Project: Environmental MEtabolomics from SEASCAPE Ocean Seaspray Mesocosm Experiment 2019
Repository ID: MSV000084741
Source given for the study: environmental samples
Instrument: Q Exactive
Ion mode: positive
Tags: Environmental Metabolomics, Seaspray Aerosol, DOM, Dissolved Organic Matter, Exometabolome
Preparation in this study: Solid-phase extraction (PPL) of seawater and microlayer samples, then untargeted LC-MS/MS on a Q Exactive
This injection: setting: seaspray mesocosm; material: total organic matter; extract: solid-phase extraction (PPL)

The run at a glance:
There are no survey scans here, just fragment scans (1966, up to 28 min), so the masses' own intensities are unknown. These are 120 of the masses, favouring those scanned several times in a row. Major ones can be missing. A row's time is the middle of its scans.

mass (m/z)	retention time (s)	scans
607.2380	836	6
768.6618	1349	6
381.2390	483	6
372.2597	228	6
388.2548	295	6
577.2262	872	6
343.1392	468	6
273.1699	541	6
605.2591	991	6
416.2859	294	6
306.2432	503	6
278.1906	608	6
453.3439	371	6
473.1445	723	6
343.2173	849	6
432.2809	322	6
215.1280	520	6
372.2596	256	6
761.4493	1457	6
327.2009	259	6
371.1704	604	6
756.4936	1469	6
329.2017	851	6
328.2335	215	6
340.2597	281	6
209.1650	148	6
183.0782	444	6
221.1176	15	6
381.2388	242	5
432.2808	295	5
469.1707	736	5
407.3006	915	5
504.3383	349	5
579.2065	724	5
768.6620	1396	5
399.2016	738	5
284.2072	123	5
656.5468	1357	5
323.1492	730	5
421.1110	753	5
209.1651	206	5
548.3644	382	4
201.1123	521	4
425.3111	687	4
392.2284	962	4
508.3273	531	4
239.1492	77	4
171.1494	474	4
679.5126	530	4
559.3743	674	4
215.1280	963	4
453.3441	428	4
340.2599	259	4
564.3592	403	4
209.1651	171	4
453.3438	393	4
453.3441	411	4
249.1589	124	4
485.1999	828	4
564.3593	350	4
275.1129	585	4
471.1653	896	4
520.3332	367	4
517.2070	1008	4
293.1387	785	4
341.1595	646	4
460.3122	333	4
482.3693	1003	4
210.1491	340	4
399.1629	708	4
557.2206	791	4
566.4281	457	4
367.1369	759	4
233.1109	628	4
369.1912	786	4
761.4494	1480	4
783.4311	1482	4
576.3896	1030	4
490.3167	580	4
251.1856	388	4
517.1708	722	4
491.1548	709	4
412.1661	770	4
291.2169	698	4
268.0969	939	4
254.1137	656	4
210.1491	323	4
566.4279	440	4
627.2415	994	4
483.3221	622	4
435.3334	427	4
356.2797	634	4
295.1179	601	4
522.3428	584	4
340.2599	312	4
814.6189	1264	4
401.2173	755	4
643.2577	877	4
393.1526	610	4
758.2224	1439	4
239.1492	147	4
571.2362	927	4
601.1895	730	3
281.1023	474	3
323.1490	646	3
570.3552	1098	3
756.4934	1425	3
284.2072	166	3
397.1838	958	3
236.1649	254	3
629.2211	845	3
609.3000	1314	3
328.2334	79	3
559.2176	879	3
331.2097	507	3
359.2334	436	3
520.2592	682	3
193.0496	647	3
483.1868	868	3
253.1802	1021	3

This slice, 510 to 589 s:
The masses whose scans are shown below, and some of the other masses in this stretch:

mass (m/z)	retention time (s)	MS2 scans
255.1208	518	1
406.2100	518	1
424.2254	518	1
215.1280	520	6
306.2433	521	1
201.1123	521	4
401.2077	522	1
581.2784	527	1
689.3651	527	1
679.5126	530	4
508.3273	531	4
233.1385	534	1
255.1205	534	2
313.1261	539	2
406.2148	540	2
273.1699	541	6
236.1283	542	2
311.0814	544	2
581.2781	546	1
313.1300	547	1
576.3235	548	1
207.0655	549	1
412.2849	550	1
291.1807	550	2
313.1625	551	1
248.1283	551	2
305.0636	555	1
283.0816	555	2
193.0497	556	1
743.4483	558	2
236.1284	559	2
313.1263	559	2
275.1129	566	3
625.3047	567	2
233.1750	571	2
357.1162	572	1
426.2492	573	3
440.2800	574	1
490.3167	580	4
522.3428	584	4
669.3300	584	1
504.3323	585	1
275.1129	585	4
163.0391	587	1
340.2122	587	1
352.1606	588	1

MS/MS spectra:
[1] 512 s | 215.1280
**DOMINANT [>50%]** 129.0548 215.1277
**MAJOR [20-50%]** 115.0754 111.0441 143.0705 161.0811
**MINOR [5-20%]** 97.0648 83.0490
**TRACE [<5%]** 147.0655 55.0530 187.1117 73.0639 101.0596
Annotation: The ion is C11H19O4+. Estimated probability 0.99.
Annotated peaks: 83.0490: C5H7O+; 97.0648: C6H9O+; 111.0441: C6H7O2+; 115.0754: C6H11O2+; 129.0548: C6H9O3+ (C5H10O lost); 143.0705: C7H11O3+ (C4H8O lost); 147.0655: C6H11O4+ (C5H8 lost); 161.0811: C7H13O4+ (C4H6 lost); 215.1277: precursor

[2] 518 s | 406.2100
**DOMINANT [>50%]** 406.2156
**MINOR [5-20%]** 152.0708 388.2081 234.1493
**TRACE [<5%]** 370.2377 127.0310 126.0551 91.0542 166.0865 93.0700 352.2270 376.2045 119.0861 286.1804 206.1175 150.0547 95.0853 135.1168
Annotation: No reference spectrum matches. No formula scored well. Small ions: 166.0865 C9H12NO2+, 152.0708 C8H10NO2+, 150.0547 C8H8NO2+, 135.1168 C10H15+, 126.0551 C6H8NO2+, 95.0853 C7H11+, 93.0700 C7H9+, 91.0542 C7H7+. Often a marker: 91.0542 (benzyl or tropylium); isomers are possible.

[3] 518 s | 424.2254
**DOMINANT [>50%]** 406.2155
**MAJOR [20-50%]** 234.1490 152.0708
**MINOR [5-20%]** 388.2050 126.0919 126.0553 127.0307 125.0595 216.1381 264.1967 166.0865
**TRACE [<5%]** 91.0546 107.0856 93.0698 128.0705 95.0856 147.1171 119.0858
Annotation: Ion C23H35ClNO4+, likely [M+H]+ of C23H34ClNO4; structure open. Estimated probability 0.90.
Annotated peaks: 91.0546: C7H7+; 125.0595: C7H9O2+; 126.0553: C6H8NO2+; 126.0919: C7H12NO+; 127.0307: C7H8Cl+; 152.0708: C8H10NO2+; 166.0865: C9H12NO2+; 216.1381: C14H18NO+; 234.1490: C14H20NO2+; 264.1967: C16H26NO2+; 388.2050: C23H31ClNO2+ (2 H2O lost); 406.2155: C23H33ClNO3+ (H2O lost)

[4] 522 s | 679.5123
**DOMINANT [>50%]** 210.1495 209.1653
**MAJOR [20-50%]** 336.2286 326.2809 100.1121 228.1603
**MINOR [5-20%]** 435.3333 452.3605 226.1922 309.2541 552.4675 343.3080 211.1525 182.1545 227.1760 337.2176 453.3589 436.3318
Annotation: Tentatively O=C1CCCCC(=O)NCCCCCCNC(=O)CCCCC(=O)NCCCCCCNC(=O)CCCCC(=O)NCCCCCCN1 or a related isomer (C36H66N6O6, [M+H]+). Estimated probability 0.51. Class: Lactams.
Annotated peaks: 100.1121: C6H14N+; 182.1545: C11H20NO+; 209.1653: C12H21N2O+; 210.1495: C12H20NO2+; 226.1922: C12H24N3O+; 227.1760: C12H23N2O2+; 228.1603: C12H22NO3+; 309.2541: C18H33N2O2+; 326.2809: C18H36N3O2+; 336.2286: C18H30N3O3+; 435.3333: C24H43N4O3+; 452.3605: C24H46N5O3+; 453.3589: C27H49O5+
Chance of each structure for C36H66N6O6 [M+H]+: O=C1CCCCC(=O)NCCCCCCNC(=O)CCCCC(=O)NCCCCCCNC(=O)CCCCC(=O)NCCCCCCN1 (35%); not listed (65%)

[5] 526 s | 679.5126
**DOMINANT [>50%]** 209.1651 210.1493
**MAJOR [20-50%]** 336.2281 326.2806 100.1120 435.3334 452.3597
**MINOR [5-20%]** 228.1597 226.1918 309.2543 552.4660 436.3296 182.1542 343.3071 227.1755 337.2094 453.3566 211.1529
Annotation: Tentatively O=C1CCCCC(=O)NCCCCCCNC(=O)CCCCC(=O)NCCCCCCNC(=O)CCCCC(=O)NCCCCCCN1 or a related isomer (C36H66N6O6, [M+H]+). Estimated probability 0.50. Class: Lactams. This scan alone may not settle the call.
Annotated peaks: 100.1120: C6H14N+; 182.1542: C11H20NO+; 209.1651: C12H21N2O+; 210.1493: C12H20NO2+; 226.1918: C12H24N3O+; 227.1755: C12H23N2O2+; 228.1597: C12H22NO3+; 309.2543: C18H33N2O2+; 326.2806: C18H36N3O2+; 336.2281: C18H30N3O3+; 337.2094: C13H29N4O6+; 343.3071: C18H39N4O2+; 435.3334: C24H43N4O3+; 452.3597: C24H46N5O3+
Chance of each structure for C36H66N6O6 [M+H]+: O=C1CCCCC(=O)NCCCCCCNC(=O)CCCCC(=O)NCCCCCCNC(=O)CCCCC(=O)NCCCCCCN1 (29%); not listed (71%)

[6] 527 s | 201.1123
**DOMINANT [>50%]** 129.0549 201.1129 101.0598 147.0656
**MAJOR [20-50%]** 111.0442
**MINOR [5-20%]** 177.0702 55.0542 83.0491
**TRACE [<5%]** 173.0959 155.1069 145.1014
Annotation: The ion is C10H17O4+. Estimated probability 1.00.
Annotated peaks: 55.0542: C4H7+; 83.0491: C5H7O+; 101.0598: C5H9O2+; 111.0442: C6H7O2+ (C4H10O2 lost); 129.0549: C6H9O3+ (C4H8O lost); 147.0656: C6H11O4+ (C4H6 lost); 201.1129: precursor

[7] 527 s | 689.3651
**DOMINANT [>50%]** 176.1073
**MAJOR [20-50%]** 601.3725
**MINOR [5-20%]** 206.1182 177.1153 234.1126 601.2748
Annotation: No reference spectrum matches. Ranked ion formulas (unconfirmed): C36H53N2O11+, score 0.27.

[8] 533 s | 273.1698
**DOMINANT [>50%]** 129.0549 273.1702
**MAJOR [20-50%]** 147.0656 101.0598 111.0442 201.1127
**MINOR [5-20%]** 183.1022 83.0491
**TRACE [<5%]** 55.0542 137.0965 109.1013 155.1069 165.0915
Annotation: The ion is C14H25O5+. Estimated probability 0.98.
Annotated peaks: 55.0542: C4H7+; 83.0491: C5H7O+; 101.0598: C5H9O2+; 111.0442: C6H7O2+; 129.0549: C6H9O3+; 147.0656: C6H11O4+; 183.1022: C10H15O3+ (C4H10O2 lost); 201.1127: C10H17O4+ (C4H8O lost); 273.1702: precursor

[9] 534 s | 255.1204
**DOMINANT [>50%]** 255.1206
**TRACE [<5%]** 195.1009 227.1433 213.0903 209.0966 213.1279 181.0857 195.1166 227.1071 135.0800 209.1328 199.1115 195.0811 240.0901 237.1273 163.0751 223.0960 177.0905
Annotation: Probably not a sample metabolite as such: calcium adduct ion, CaC11H23N2S+. Estimated probability 0.50.

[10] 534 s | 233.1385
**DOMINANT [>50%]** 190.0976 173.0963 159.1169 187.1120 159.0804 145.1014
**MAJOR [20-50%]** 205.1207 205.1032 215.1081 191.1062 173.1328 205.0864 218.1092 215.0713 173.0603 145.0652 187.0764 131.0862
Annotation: The ion is C11H21O5+. Another ion of the same compound would help confirm this.

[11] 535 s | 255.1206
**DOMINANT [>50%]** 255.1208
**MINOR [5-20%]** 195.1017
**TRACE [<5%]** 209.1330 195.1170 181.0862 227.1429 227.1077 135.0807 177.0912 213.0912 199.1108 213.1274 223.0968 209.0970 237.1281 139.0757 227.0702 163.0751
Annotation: Probably not a sample metabolite as such: calcium adduct ion, CaC11H23N2S+. Estimated probability 0.50.

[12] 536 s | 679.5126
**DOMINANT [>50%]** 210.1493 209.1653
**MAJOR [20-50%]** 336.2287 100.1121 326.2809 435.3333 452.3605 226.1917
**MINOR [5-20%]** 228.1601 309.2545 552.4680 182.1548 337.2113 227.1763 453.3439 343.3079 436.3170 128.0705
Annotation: Tentatively O=C1CCCCC(=O)NCCCCCCNC(=O)CCCCC(=O)NCCCCCCNC(=O)CCCCC(=O)NCCCCCCN1 or a related isomer (C36H66N6O6, [M+H]+). Estimated probability 0.51.
Annotated peaks: 100.1121: C6H14N+; 128.0705: C6H10NO2+; 182.1548: C11H20NO+; 209.1653: C12H21N2O+; 210.1493: C12H20NO2+; 226.1917: C12H24N3O+; 227.1763: C12H23N2O2+; 228.1601: C12H22NO3+; 309.2545: C18H33N2O2+; 326.2809: C18H36N3O2+; 336.2287: C18H30N3O3+; 337.2113: C16H27N5O3+•; 343.3079: C18H39N4O2+; 435.3333: C24H43N4O3+; 436.3170: C24H42N3O4+; 452.3605: C24H46N5O3+; 453.3439: C24H45N4O4+
Chance of each structure for C36H66N6O6 [M+H]+: O=C1CCCCC(=O)NCCCCCCNC(=O)CCCCC(=O)NCCCCCCNC(=O)CCCCC(=O)NCCCCCCN1 (26%); CC(C)CC1CNC(=O)CCCCC(=O)NC(CC(C)C)CNC(=O)CCCCC(=O)NC(CC(C)C)CNC(=O)CCCCC(=O)N1 (in silico) (3%); not listed (71%)

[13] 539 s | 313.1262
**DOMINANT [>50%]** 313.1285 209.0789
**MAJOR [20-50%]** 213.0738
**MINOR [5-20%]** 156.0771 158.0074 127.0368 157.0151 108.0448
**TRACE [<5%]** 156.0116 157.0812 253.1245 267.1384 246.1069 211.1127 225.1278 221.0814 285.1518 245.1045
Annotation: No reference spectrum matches. No formula scored well. Small ions: 156.0771 C6H10N3O2+, 108.0448 C6H6NO+.

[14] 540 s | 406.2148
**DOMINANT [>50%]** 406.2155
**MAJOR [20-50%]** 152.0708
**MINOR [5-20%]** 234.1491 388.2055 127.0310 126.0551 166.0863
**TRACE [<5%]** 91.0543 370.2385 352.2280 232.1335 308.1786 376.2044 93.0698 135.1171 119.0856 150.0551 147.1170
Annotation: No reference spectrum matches. No formula scored well. Precursor loses H2O to 388.2055, CH2O to 376.2044, HCl to 370.2385. Small ions: 166.0863 C9H12NO2+, 152.0708 C8H10NO2+, 147.1170 C11H15+, 135.1171 C10H15+, 126.0551 C6H8NO2+, 119.0856 C9H11+, 93.0698 C7H9+, 91.0543 C7H7+. Often a marker: 91.0543 (benzyl or tropylium); isomers are possible.

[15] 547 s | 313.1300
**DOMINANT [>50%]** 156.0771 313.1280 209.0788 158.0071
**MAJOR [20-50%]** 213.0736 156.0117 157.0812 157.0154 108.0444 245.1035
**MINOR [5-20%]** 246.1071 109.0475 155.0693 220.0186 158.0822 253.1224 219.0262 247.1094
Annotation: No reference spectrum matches. No formula scored well. Small ions: 108.0444 C6H6NO+.

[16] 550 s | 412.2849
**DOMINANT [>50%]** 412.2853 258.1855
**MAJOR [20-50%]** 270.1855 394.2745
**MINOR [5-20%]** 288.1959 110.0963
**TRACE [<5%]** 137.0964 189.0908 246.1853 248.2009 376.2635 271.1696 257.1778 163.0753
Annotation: The ion is C26H38NO3+. Estimated probability 1.00.
Annotated peaks: 110.0963: C7H12N+; 137.0964: C9H13O+; 189.0908: C12H13O2+; 246.1853: C16H24NO+; 248.2009: C16H26NO+; 258.1855: C17H24NO+; 270.1855: C18H24NO+; 288.1959: C18H26NO2+; 394.2745: C26H36NO2+ (H2O lost); 412.2853: precursor

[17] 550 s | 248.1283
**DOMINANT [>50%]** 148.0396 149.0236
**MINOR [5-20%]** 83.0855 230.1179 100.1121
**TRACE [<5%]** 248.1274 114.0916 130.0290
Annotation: Likely 2-(cyclohexylcarbamoyl)benzoic acid, O=C(O)c1ccccc1C(=O)NC1CCCCC1 (C14H17NO3, [M+H]+). Estimated probability 0.76. Class: Benzene and substituted derivatives.
Annotated peaks: 83.0855: C6H11+; 100.1121: C6H14N+; 114.0916: C6H12NO+; 148.0396: C8H6NO2+; 149.0236: C8H5O3+ (C6H13N lost); 230.1179: C14H16NO2+ (H2O lost); 248.1274: precursor
Chance of each structure for C14H17NO3 [M+H]+: 2-(cyclohexylcarbamoyl)benzoic acid, O=C(O)c1ccccc1C(=O)NC1CCCCC1 (76%); not listed (24%)

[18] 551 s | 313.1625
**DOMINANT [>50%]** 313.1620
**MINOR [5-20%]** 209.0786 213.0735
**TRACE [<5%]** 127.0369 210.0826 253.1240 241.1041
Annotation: Ion formula probably C14H26NaO6+. Estimated probability 0.87.
Annotated peaks: 127.0369: C4H8NaO3+; 209.0786: C9H14NaO4+; 213.0735: C8H14NaO5+; 241.1041: C10H18NaO5+ (C4H8O lost); 313.1620: precursor

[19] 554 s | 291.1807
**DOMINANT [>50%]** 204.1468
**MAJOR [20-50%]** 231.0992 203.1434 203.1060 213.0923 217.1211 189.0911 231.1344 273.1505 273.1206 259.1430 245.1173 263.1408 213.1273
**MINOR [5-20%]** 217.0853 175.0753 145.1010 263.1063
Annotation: Ion formula probably C14H27O6+. Another ion of the same compound would help confirm this.

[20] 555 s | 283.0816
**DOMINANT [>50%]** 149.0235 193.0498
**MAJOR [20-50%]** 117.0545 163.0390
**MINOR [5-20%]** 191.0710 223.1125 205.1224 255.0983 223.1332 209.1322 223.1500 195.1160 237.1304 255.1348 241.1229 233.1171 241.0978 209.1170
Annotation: Ion C13H15O7+, likely [M+H]+ of C13H14O7; structure open. Estimated probability 0.89. Class: Benzene and substituted derivatives.
Annotated peaks: 117.0545: C5H9O3+; 149.0235: C8H5O3+; 163.0390: C9H7O3+; 191.0710: C11H11O3+ (C2H4O4 lost); 193.0498: C10H9O4+ (C3H6O3 lost)

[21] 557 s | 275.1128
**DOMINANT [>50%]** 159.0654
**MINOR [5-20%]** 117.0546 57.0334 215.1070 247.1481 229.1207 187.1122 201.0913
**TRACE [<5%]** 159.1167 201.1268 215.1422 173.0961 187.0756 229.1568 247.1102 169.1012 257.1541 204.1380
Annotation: Ion formula probably C12H19O7+. Estimated probability 0.57.
Annotated peaks: 57.0334: C3H5O+; 117.0546: C5H9O3+; 159.0654: C7H11O4+
Chance of each structure for C12H18O7 [M+H]+: 2,3-diacetyloxypropyl 4-oxopentanoate, CC(=O)CCC(=O)OCC(COC(C)=O)OC(C)=O (9%); CC(=O)CCC(=O)OC(COC(C)=O)COC(C)=O (in silico) (8%); not listed (83%)

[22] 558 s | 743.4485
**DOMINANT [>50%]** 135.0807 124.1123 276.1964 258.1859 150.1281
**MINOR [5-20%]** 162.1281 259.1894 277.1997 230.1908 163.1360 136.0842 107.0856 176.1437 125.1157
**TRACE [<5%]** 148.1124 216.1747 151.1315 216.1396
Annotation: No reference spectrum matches. No formula scored well. Small ions: 162.1281 C11H16N+, 150.1281 C10H16N+, 135.0807 C9H11O+, 124.1123 C8H14N+, 107.0856 C8H11+.

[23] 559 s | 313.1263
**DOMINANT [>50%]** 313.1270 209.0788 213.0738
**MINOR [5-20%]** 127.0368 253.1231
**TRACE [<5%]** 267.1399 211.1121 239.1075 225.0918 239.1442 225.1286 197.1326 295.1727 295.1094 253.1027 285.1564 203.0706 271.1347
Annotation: Ion formula probably C13H22NaO7+. This spectrum alone may not be enough to confirm it. Estimated probability 0.59.
Annotated peaks: 127.0368: C4H8NaO3+; 209.0788: C9H14NaO4+; 213.0738: C8H14NaO5+; 313.1270: precursor

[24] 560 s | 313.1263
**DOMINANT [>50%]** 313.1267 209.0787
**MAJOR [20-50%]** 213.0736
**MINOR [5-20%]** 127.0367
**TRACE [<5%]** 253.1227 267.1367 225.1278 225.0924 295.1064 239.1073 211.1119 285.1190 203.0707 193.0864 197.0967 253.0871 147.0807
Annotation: [M+Na]+ of C13H22O7; best candidate, uncertain: COC(=O)CC(C)OC(=O)CC(C)OC(=O)CC(C)O. Estimated probability 0.59.
Annotated peaks: 127.0367: C4H8NaO3+; 209.0787: C9H14NaO4+; 213.0736: C8H14NaO5+; 313.1267: precursor
Chance of each structure for C13H22O7 [M+Na]+: COC(=O)CC(C)OC(=O)CC(C)OC(=O)CC(C)O (59%); not listed (41%)

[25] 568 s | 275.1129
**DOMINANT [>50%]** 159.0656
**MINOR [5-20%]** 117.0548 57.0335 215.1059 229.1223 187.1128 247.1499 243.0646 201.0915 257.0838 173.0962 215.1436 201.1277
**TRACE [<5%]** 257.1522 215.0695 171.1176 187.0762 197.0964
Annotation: Ion formula probably C12H19O7+. Estimated probability 0.57.
Annotated peaks: 57.0335: C3H5O+; 117.0548: C5H9O3+; 159.0656: C7H11O4+
Chance of each structure for C12H18O7 [M+H]+: 2,3-diacetyloxypropyl 4-oxopentanoate, CC(=O)CCC(=O)OCC(COC(C)=O)OC(C)=O (9%); CC(=O)CCC(=O)OC(COC(C)=O)COC(C)=O (in silico) (8%); not listed (83%)

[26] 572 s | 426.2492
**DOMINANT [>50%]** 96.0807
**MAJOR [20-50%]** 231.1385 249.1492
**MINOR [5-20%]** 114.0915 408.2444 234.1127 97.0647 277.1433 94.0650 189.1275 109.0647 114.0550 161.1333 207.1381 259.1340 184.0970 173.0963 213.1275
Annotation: Ion C22H36NO7+, likely [M+H]+ of C22H35NO7; structure open. Estimated probability 0.74.
Annotated peaks: 94.0650: C6H8N+; 96.0807: C6H10N+; 97.0647: C6H9O+; 109.0647: C7H9O+; 114.0550: C5H8NO2+; 114.0915: C6H12NO+; 161.1333: C12H17+; 173.0963: C12H13O+; 184.0970: C9H14NO3+; 189.1275: C13H17O+; 207.1381: C13H19O2+; 213.1275: C15H17O+; 231.1385: C15H19O2+; 234.1127: C13H16NO3+; 249.1492: C15H21O3+; 277.1433: C16H21O4+

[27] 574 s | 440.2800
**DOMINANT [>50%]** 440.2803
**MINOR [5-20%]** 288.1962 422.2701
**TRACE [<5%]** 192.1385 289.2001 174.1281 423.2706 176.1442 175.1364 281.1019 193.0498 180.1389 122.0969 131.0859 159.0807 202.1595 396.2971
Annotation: The ion is C27H38NO4+. Estimated probability 0.93.
Annotated peaks: 122.0969: C8H12N+; 131.0859: C10H11+; 159.0807: C11H11O+; 174.1281: C12H16N+; 176.1442: C12H18N+; 180.1389: C11H18NO+; 192.1385: C12H18NO+; 193.0498: C10H9O4+; 202.1595: C14H20N+; 288.1962: C18H26NO2+; 422.2701: C27H36NO3+ (H2O lost); 440.2803: precursor

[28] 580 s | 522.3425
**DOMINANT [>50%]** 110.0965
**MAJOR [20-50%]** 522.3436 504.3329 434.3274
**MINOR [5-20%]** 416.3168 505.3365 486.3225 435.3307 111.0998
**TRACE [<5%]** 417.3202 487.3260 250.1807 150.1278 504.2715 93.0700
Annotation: Ion formula probably C29H48NO7+. Estimated probability 0.70.
Annotated peaks: 110.0965: C7H12N+; 416.3168: C26H42NO3+; 434.3274: C26H44NO4+ (C3H4O3 lost); 486.3225: C29H44NO5+ (2 H2O lost); 504.3329: C29H46NO6+ (H2O lost); 522.3436: precursor

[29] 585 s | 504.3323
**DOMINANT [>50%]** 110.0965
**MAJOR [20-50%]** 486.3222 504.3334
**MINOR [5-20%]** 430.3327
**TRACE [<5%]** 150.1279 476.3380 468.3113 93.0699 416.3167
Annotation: The ion is C29H46NO6+. Estimated probability 0.99.
Annotated peaks: 110.0965: C7H12N+; 430.3327: C27H44NO3+ (C2H2O3 lost); 486.3222: C29H44NO5+ (H2O lost); 504.3334: precursor

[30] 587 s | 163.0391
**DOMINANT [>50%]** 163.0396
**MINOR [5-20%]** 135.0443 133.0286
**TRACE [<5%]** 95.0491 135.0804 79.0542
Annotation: The ion is C9H7O3+. Estimated probability 1.00.
Annotated peaks: 79.0542: C6H7+ (C3O3 lost); 133.0286: C8H5O2+ (CH2O lost); 135.0443: C8H7O2+ (CO lost); 163.0396: precursor

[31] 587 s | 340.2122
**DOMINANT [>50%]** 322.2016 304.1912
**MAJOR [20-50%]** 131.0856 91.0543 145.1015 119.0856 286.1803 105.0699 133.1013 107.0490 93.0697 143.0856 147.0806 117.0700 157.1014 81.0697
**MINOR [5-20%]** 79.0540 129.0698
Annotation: The ion is C18H30NO5+. Estimated probability 1.00.
Annotated peaks: 79.0540: C6H7+; 81.0697: C6H9+; 91.0543: C7H7+; 93.0697: C7H9+; 105.0699: C8H9+; 107.0490: C7H7O+; 117.0700: C9H9+; 119.0856: C9H11+; 129.0698: C10H9+; 131.0856: C10H11+; 133.1013: C10H13+; 143.0856: C11H11+; 145.1015: C11H13+; 147.0806: C10H11O+; 157.1014: C12H13+; 286.1803: C18H24NO2+ (3 H2O lost); 304.1912: C18H26NO3+ (2 H2O lost); 322.2016: C18H28NO4+ (H2O lost)

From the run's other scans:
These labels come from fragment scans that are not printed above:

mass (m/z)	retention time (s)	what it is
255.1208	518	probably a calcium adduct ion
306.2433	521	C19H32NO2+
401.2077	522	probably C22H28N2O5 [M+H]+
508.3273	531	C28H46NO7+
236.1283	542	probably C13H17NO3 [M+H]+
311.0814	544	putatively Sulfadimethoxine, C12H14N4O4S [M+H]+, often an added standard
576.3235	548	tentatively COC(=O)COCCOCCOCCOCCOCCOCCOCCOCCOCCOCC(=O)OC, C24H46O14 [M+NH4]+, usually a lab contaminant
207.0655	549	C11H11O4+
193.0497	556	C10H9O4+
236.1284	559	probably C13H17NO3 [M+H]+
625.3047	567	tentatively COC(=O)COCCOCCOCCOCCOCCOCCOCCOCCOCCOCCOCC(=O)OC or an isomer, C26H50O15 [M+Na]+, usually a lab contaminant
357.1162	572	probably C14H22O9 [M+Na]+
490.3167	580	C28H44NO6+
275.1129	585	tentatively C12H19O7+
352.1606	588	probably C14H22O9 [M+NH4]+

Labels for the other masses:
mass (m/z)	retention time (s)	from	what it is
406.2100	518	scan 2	unknown
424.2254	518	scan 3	probably C23H34ClNO4 [M+H]+
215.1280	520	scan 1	C11H19O4+
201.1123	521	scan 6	C10H17O4+
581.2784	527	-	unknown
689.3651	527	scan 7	unknown
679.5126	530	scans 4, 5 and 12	tentatively O=C1CCCCC(=O)NCCCCCCNC(=O)CCCCC(=O)NCCCCCCNC(=O)CCCCC(=O)NCCCCCCN1 or an isomer, C36H66N6O6 [M+H]+, usually a lab contaminant
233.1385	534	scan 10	probably C11H21O5+
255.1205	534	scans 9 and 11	probably a calcium adduct ion
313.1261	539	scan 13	unknown
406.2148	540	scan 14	unknown
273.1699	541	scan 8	C14H25O5+
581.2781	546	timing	probably [M+Na]+ of the molecule that gives 576.3235 (tentatively COC(=O)COCCOCCOCCOCCOCCOCCOCCOCCOCCOCC(=O)OC), usually a lab contaminant
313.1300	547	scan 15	unknown
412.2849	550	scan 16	C26H38NO3+
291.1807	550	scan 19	tentatively C14H27O6+
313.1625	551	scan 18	tentatively C14H26NaO6+
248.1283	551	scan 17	likely 2-(cyclohexylcarbamoyl)benzoic acid, C14H17NO3 [M+H]+
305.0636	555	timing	probably [M+Na]+ of the molecule that gives 283.0816 (C13H14O7)
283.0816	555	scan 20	probably C13H14O7 [M+H]+
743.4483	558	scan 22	unknown
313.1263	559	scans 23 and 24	tentatively COC(=O)CC(C)OC(=O)CC(C)OC(=O)CC(C)O, C13H22O7 [M+Na]+
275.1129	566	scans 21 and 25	tentatively C12H19O7+
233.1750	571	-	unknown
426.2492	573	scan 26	probably C22H35NO7 [M+H]+
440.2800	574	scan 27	C27H38NO4+
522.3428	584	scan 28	tentatively C29H48NO7+
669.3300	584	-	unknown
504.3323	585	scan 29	C29H46NO6+
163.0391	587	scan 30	C9H7O3+
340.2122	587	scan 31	C18H30NO5+

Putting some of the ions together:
- At 548 s, 2 masses probably come from one molecule, tentatively COC(=O)COCCOCCOCCOCCOCCOCCOCCOCCOCCOCC(=O)OC (C24H46O14), usually a lab contaminant: 576.3235 [M+NH4]+ and 581.2781 [M+Na]+.
- At 555 s, 2 masses probably come from one molecule, C13H14O7: 283.0816 [M+H]+ and 305.0636 [M+Na]+.